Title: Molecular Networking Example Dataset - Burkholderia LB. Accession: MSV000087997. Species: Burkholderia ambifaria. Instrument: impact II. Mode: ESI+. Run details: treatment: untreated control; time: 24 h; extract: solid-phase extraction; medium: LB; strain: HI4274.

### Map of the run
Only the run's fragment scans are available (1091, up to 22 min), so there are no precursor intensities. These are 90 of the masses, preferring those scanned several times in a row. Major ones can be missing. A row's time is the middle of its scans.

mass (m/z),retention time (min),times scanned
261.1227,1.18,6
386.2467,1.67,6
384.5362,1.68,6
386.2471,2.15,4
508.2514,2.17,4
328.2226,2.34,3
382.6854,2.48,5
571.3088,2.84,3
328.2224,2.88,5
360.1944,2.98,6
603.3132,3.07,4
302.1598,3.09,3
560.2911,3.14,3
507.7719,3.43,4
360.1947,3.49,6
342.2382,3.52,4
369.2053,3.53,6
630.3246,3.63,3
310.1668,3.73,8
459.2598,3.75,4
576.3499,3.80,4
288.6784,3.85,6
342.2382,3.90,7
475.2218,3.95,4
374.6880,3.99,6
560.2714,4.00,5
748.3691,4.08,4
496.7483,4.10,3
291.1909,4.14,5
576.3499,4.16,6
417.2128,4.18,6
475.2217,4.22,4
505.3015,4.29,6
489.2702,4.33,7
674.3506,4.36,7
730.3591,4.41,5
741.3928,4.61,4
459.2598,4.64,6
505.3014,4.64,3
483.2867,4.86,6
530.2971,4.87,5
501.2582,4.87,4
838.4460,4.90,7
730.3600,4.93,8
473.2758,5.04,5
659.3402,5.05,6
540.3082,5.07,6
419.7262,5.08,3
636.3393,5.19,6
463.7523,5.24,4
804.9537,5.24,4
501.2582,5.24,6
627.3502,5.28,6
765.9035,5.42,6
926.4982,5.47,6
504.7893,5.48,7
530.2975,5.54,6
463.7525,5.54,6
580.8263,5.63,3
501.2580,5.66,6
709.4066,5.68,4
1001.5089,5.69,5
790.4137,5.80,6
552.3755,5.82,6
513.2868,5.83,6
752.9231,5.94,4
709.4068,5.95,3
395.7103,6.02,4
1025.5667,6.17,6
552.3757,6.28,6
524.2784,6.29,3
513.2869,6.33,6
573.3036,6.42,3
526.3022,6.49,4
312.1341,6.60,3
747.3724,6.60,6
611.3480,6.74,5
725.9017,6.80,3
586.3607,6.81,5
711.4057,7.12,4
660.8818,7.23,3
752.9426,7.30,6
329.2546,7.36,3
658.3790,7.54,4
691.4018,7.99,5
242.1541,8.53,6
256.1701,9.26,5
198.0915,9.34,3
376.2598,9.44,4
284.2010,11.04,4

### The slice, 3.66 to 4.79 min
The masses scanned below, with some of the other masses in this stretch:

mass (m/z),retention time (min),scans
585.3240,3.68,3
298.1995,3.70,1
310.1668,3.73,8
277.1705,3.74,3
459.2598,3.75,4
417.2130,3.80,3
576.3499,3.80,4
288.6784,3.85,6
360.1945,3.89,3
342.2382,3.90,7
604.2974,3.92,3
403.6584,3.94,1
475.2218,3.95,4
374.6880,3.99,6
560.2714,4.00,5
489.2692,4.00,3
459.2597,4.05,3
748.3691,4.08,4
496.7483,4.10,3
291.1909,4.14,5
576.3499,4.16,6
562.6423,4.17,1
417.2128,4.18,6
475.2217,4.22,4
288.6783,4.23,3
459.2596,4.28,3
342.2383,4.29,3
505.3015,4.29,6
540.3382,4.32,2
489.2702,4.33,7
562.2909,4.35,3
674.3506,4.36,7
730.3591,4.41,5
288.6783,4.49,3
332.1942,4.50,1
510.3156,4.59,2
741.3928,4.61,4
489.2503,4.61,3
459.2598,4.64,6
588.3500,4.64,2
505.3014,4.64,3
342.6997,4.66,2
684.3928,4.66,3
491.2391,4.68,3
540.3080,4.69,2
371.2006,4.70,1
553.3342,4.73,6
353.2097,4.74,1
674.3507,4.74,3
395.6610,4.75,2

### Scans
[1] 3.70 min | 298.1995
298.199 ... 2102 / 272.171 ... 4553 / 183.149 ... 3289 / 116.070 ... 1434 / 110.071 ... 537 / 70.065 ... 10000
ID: Fragments with one fitting formula: 116.070 C5H10NO2+, 110.071 C5H8N3+, 70.065 C4H8N+. Often a marker: 70.065 (proline immonium); isomers are possible.

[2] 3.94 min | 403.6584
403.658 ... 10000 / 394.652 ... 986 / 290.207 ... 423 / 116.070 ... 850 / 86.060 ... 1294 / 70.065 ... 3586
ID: Fragments with one fitting formula: 116.070 C5H10NO2+, 86.060 C4H8NO+, 70.065 C4H8N+. Often a marker: 70.065 (proline immonium); isomers are possible.

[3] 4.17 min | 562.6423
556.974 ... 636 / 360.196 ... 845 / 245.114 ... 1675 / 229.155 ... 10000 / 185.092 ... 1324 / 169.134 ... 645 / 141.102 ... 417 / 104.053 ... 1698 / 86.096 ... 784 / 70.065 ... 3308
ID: Fragments with one fitting formula: 86.096 C5H12N+, 70.065 C4H8N+. Often a marker: 70.065 (proline immonium); isomers are possible.

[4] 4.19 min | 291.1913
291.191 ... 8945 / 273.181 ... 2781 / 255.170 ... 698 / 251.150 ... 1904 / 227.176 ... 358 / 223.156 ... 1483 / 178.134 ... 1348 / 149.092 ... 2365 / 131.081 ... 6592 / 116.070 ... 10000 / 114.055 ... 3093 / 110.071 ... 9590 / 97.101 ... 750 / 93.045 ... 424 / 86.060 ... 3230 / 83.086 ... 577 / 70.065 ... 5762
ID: Best ion formula, uncertain: C13H27N2O5+.
Assigned peaks:
70.065: C4H8N+
83.086: C6H11+
86.060: C4H8NO+
93.045: C5H5N2+
97.101: C7H13+
114.055: C5H8NO2+
116.070: C5H10NO2+
131.081: C5H11N2O2+
149.092: C5H13N2O3+
178.134: C12H18O+•
255.170: C13H23N2O3+ loss of 2 H2O
273.181: C13H25N2O4+ loss of H2O
291.191: C13H27N2O5+ precursor
Ranked candidates for C13H26N2O5 [M+H]+:
CCCCCC(O)CC(=O)N(O)CCCC(N)C(=O)O (in silico) 15%
other 85%

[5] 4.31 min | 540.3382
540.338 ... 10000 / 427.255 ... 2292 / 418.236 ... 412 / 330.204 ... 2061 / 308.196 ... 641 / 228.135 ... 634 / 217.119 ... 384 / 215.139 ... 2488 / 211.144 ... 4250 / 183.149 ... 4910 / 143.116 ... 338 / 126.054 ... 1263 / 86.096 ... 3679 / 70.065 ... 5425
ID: Tentatively CCC(C)C(N)C(=O)N1CCCC1C(=O)N1CCCC1C(=O)NC(CC(C)C)C(=O)NC(C(=O)O)C(C)O or a related isomer (C26H45N5O7, [M+H]+). Class: Polypeptides.
Assigned peaks:
70.065: C4H8N+
86.096: C5H12N+
126.054: C6H8NO2+
183.149: C10H19N2O+
211.144: C11H19N2O2+
215.139: C10H19N2O3+
217.119: C9H17N2O4+
228.135: C10H18N3O3+
308.196: C16H26N3O3+
427.255: C20H35N4O6+
540.338: C26H46N5O7+ precursor
Ranked candidates for C26H45N5O7 [M+H]+:
CCC(C)C(N)C(=O)N1CCCC1C(=O)N1CCCC1C(=O)NC(CC(C)C)C(=O)NC(C(=O)O)C(C)O 28%
CCC(C)C(N)C(=O)N1CCCC1C(=O)N1CCCC1C(=O)NC(C(=O)NC(C(=O)O)C(C)O)C(C)CC (in silico) 3%
CC(C)CC(N)C(=O)N1CCCC1C(=O)N1CCCC1C(=O)NC(CC(C)C)C(=O)NC(C(=O)O)C(C)O (in silico) 3%
other 66%

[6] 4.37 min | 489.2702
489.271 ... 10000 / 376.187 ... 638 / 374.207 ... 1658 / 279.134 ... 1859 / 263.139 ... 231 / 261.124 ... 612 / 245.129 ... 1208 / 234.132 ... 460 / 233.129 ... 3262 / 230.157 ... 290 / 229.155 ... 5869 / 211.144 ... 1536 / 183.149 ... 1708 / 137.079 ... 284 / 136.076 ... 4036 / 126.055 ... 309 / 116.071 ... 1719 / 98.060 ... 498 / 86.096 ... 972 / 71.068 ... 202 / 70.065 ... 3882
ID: Tentatively CC(C)CC(N)C(=O)N1CCCC1C(=O)NC(Cc1ccc(O)cc1)C(=O)N1CCCC1C(=O)O or a related isomer (C25H36N4O6, [M+H]+).
Assigned peaks:
70.065: C4H8N+
86.096: C5H12N+
98.060: C5H8NO+
116.071: C5H10NO2+
126.055: C6H8NO2+
136.076: C8H10NO+
183.149: C10H19N2O+
211.144: C11H19N2O2+
229.155: C11H21N2O3+
233.129: C13H17N2O2+
245.129: C14H17N2O2+
261.124: C14H17N2O3+
279.134: C14H19N2O4+
374.207: C20H28N3O4+
376.187: C19H26N3O5+
489.271: C25H37N4O6+ precursor
Ranked candidates for C25H36N4O6 [M+H]+:
CC(C)CC(N)C(=O)N1CCCC1C(=O)NC(Cc1ccc(O)cc1)C(=O)N1CCCC1C(=O)O 11%
other 89%

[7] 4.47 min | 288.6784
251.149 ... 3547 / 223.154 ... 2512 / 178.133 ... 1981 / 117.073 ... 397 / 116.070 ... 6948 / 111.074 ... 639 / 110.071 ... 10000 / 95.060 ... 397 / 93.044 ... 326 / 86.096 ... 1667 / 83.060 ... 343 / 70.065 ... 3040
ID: Fragments with one fitting formula: 86.096 C5H12N+, 70.065 C4H8N+. Often a marker: 86.096 (leucine or isoleucine immonium), 70.065 (proline immonium); isomers are possible.

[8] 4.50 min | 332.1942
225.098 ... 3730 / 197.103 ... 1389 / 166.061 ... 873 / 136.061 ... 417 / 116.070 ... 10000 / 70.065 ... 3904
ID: Fragments with one fitting formula: 116.070 C5H10NO2+, 70.065 C4H8N+. Often a marker: 70.065 (proline immonium); isomers are possible.

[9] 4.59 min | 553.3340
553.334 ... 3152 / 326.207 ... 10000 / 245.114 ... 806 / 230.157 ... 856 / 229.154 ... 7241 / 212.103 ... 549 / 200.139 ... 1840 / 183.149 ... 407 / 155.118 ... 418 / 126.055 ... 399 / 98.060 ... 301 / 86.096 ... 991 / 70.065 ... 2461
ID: C26H45N6O7+; most likely C26H44N6O7 as [M+H]+. No structure assigned. A better scan would help confirm this.
Assigned peaks:
70.065: C4H8N+
86.096: C5H12N+
155.118: C8H15N2O+
183.149: C10H19N2O+
200.139: C9H18N3O2+
212.103: C9H14N3O3+
229.154: C11H21N2O3+
326.207: C16H28N3O4+
553.334: C26H45N6O7+ precursor

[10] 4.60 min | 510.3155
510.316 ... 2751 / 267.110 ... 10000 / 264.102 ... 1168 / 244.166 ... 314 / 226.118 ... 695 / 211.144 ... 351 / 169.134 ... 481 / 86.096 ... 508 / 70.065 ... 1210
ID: Fragments with one fitting formula: 86.096 C5H12N+, 70.065 C4H8N+.

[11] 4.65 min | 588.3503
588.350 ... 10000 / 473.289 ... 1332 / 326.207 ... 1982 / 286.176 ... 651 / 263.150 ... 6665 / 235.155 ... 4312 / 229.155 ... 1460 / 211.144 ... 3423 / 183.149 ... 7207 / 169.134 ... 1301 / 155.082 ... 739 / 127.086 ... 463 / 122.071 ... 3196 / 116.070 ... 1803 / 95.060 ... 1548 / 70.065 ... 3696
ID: Best ion formula, uncertain: C29H46N7O6+. A better scan would help confirm this.
Assigned peaks:
70.065: C4H8N+
95.060: C5H7N2+
116.070: C5H10NO2+
122.071: C6H8N3+
127.086: C6H11N2O+
155.082: C7H11N2O2+
169.134: C9H17N2O+
183.149: C10H19N2O+
211.144: C11H19N2O2+
229.155: C11H21N2O3+
588.350: C29H46N7O6+ precursor

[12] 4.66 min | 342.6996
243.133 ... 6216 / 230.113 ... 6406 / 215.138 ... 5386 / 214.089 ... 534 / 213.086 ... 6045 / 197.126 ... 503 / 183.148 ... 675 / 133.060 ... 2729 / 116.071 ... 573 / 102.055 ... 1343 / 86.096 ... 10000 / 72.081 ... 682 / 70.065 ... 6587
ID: Fragments with one fitting formula: 116.071 C5H10NO2+, 102.055 C4H8NO2+, 86.096 C5H12N+, 72.081 C4H10N+, 70.065 C4H8N+. Often a marker: 86.096 (leucine or isoleucine immonium), 70.065 (proline immonium); isomers are possible.

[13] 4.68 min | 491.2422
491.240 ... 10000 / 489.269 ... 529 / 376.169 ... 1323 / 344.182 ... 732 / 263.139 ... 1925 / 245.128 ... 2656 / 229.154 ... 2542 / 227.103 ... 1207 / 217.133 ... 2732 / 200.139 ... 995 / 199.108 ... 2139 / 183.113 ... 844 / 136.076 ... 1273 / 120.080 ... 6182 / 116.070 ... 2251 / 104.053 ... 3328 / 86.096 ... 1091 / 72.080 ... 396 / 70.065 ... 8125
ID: Fragments with one fitting formula: 120.080 C8H10N+, 116.070 C5H10NO2+, 86.096 C5H12N+, 70.065 C4H8N+. Often a marker: 120.080 (phenylalanine immonium), 70.065 (proline immonium); isomers are possible. Formula candidates: C22H39N2O8S+, score 0.08.

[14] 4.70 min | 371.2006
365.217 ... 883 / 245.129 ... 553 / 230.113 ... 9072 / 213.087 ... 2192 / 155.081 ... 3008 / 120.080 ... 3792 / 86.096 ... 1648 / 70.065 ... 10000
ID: Fragments with one fitting formula: 120.080 C8H10N+, 86.096 C5H12N+, 70.065 C4H8N+. Often a marker: 120.080 (phenylalanine immonium), 86.096 (leucine or isoleucine immonium), 70.065 (proline immonium); isomers are possible.

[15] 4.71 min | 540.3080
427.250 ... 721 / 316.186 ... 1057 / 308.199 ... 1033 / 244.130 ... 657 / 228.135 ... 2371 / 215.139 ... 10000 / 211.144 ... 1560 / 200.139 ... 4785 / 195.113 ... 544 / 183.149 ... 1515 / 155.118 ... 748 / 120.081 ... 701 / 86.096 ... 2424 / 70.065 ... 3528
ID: Fragments with one fitting formula: 120.081 C8H10N+, 86.096 C5H12N+, 70.065 C4H8N+. Often a marker: 86.096 (leucine or isoleucine immonium), 70.065 (proline immonium); isomers are possible.

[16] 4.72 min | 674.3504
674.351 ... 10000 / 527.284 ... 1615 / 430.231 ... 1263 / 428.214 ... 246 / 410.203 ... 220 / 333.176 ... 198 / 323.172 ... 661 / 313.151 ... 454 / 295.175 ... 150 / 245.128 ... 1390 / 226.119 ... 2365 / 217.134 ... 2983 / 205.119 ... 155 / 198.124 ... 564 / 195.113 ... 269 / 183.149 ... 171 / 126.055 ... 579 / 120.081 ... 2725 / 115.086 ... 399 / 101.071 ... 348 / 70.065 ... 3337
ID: Likely CC(C)C(NC(=O)C(CO)NC(=O)C(CCC(N)=O)NC(=O)C1CCCN1C(=O)C1CCCN1C(=O)C(N)Cc1ccccc1)C(=O)O or a close isomer (C32H47N7O9, [M+H]+). Class: Polypeptides.
Assigned peaks:
70.065: C4H8N+
101.071: C4H9N2O+
115.086: C5H11N2O+
120.081: C8H10N+
126.055: C6H8NO2+
183.149: C10H19N2O+
195.113: C10H15N2O2+
198.124: C9H16N3O2+
217.134: C13H17N2O+
226.119: C10H16N3O3+
245.128: C14H17N2O2+
323.172: C15H23N4O4+
333.176: C13H25N4O6+
410.203: C18H28N5O6+
428.214: C18H30N5O7+
674.351: C32H48N7O9+ precursor

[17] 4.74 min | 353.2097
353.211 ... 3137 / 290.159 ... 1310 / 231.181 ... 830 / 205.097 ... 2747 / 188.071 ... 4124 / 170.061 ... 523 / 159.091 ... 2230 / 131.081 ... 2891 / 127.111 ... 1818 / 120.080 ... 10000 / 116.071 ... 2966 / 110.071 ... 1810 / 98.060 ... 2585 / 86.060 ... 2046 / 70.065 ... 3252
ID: Fragments with one fitting formula: 159.091 C10H11N2+, 120.080 C8H10N+, 116.071 C5H10NO2+, 98.060 C5H8NO+, 86.060 C4H8NO+, 70.065 C4H8N+. Often a marker: 159.091 (tryptophan immonium), 120.080 (phenylalanine immonium), 70.065 (proline immonium); isomers are possible.

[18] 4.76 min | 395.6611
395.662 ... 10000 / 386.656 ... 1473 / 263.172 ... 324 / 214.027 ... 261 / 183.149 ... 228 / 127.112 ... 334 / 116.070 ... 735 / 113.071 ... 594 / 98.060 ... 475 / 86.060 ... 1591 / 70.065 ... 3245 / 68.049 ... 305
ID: Fragments with one fitting formula: 127.112 C8H15O+, 116.070 C5H10NO2+, 113.071 C5H9N2O+, 86.060 C4H8NO+, 70.065 C4H8N+, 68.049 C4H6N+. Often a marker: 70.065 (proline immonium); isomers are possible.

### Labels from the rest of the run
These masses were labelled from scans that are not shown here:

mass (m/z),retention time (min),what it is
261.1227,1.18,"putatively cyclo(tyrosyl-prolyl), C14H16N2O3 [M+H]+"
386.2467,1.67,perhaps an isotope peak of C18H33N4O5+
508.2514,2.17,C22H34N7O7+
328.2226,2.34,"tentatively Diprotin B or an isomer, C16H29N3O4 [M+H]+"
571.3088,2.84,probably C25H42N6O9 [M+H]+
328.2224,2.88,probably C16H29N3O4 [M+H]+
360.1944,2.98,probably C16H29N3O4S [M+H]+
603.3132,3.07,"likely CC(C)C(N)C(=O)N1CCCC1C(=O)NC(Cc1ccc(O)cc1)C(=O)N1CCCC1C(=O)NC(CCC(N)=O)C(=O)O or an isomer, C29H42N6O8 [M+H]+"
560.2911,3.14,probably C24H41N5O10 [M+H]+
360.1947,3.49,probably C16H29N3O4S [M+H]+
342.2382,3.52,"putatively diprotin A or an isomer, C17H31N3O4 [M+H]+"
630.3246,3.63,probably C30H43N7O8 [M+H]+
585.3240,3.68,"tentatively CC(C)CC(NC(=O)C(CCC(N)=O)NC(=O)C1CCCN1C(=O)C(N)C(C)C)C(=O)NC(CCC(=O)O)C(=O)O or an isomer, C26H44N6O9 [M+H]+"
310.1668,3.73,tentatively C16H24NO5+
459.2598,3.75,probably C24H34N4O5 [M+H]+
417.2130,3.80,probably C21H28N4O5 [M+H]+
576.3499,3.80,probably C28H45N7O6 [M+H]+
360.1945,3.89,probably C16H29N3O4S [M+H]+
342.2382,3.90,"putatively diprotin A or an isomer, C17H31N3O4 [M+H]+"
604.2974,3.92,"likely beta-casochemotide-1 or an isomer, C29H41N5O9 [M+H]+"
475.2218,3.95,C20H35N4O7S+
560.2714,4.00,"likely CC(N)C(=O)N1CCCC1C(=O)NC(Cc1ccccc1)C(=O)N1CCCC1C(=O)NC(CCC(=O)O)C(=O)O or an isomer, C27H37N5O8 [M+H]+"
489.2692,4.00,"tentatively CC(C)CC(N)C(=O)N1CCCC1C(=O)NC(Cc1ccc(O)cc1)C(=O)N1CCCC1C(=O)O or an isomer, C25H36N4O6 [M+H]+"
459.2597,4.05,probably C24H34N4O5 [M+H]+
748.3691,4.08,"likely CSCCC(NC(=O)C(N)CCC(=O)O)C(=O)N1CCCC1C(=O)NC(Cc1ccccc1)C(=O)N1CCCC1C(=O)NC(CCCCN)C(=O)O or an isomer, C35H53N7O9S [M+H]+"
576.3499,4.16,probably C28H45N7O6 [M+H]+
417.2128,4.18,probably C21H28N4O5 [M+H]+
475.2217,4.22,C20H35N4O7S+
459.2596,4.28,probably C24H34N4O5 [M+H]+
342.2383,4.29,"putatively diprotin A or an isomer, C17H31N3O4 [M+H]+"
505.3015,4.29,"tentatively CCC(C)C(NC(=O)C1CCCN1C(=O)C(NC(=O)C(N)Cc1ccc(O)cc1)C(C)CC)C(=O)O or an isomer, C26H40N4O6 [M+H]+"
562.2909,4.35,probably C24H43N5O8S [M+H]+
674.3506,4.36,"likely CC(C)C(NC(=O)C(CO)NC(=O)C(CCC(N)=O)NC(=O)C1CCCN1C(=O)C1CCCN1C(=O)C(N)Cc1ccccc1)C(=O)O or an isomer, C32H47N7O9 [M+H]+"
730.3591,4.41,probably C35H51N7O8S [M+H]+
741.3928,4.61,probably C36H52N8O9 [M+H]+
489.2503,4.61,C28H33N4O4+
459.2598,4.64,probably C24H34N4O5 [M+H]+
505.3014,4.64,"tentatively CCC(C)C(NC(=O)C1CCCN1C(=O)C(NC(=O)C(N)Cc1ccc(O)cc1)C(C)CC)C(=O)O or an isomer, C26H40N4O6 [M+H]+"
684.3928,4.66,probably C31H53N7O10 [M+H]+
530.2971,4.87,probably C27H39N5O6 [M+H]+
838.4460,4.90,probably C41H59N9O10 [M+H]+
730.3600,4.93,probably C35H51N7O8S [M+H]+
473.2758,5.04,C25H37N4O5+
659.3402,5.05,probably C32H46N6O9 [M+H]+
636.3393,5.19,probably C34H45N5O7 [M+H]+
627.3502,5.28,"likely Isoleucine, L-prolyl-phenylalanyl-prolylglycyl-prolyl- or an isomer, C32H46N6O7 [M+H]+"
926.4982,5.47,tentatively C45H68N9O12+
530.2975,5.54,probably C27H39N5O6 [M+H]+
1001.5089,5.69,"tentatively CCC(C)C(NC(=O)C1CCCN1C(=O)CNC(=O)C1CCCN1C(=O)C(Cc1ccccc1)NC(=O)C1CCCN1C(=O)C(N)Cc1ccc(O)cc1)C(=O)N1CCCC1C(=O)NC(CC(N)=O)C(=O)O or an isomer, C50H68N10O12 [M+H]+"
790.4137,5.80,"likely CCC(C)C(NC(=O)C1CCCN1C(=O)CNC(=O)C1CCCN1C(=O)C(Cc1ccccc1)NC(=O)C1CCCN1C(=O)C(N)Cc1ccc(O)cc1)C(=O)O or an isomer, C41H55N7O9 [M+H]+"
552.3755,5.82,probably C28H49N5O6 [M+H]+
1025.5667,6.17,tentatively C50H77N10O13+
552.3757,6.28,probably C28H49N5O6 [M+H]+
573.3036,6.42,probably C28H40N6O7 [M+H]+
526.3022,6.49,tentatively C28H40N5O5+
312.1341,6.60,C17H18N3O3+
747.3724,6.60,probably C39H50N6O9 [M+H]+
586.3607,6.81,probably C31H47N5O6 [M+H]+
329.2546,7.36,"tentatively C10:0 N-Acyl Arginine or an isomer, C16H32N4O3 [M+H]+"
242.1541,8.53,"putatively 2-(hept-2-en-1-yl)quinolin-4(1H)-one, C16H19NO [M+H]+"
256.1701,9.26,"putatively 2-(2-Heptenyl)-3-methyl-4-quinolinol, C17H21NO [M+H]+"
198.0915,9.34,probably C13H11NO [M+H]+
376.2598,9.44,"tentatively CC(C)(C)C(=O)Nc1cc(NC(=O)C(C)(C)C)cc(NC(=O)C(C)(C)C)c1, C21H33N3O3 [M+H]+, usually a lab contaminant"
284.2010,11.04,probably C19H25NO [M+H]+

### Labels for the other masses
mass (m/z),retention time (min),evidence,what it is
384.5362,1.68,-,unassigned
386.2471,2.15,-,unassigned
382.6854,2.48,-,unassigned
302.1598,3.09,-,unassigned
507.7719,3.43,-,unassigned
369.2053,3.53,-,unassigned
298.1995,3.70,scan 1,unassigned
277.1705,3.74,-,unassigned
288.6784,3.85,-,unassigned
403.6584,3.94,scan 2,unassigned
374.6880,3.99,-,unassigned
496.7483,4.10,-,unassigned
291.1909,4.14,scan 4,tentatively C13H27N2O5+
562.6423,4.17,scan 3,unassigned
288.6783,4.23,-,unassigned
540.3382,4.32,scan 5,"tentatively CCC(C)C(N)C(=O)N1CCCC1C(=O)N1CCCC1C(=O)NC(CC(C)C)C(=O)NC(C(=O)O)C(C)O or an isomer, C26H45N5O7 [M+H]+"
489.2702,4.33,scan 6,"tentatively CC(C)CC(N)C(=O)N1CCCC1C(=O)NC(Cc1ccc(O)cc1)C(=O)N1CCCC1C(=O)O or an isomer, C25H36N4O6 [M+H]+"
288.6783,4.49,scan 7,unassigned
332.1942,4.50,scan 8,unassigned
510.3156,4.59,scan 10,unassigned
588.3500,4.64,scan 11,tentatively C29H46N7O6+
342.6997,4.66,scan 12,unassigned
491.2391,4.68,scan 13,unassigned
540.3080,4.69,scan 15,unassigned
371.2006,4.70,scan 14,unassigned
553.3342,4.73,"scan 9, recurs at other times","probably C26H44N6O7 [M+H]+ (perhaps background, or a peak's tail)"
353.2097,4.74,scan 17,unassigned
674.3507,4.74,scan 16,"likely CC(C)C(NC(=O)C(CO)NC(=O)C(CCC(N)=O)NC(=O)C1CCCN1C(=O)C1CCCN1C(=O)C(N)Cc1ccccc1)C(=O)O or an isomer, C32H47N7O9 [M+H]+"
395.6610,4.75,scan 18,unassigned
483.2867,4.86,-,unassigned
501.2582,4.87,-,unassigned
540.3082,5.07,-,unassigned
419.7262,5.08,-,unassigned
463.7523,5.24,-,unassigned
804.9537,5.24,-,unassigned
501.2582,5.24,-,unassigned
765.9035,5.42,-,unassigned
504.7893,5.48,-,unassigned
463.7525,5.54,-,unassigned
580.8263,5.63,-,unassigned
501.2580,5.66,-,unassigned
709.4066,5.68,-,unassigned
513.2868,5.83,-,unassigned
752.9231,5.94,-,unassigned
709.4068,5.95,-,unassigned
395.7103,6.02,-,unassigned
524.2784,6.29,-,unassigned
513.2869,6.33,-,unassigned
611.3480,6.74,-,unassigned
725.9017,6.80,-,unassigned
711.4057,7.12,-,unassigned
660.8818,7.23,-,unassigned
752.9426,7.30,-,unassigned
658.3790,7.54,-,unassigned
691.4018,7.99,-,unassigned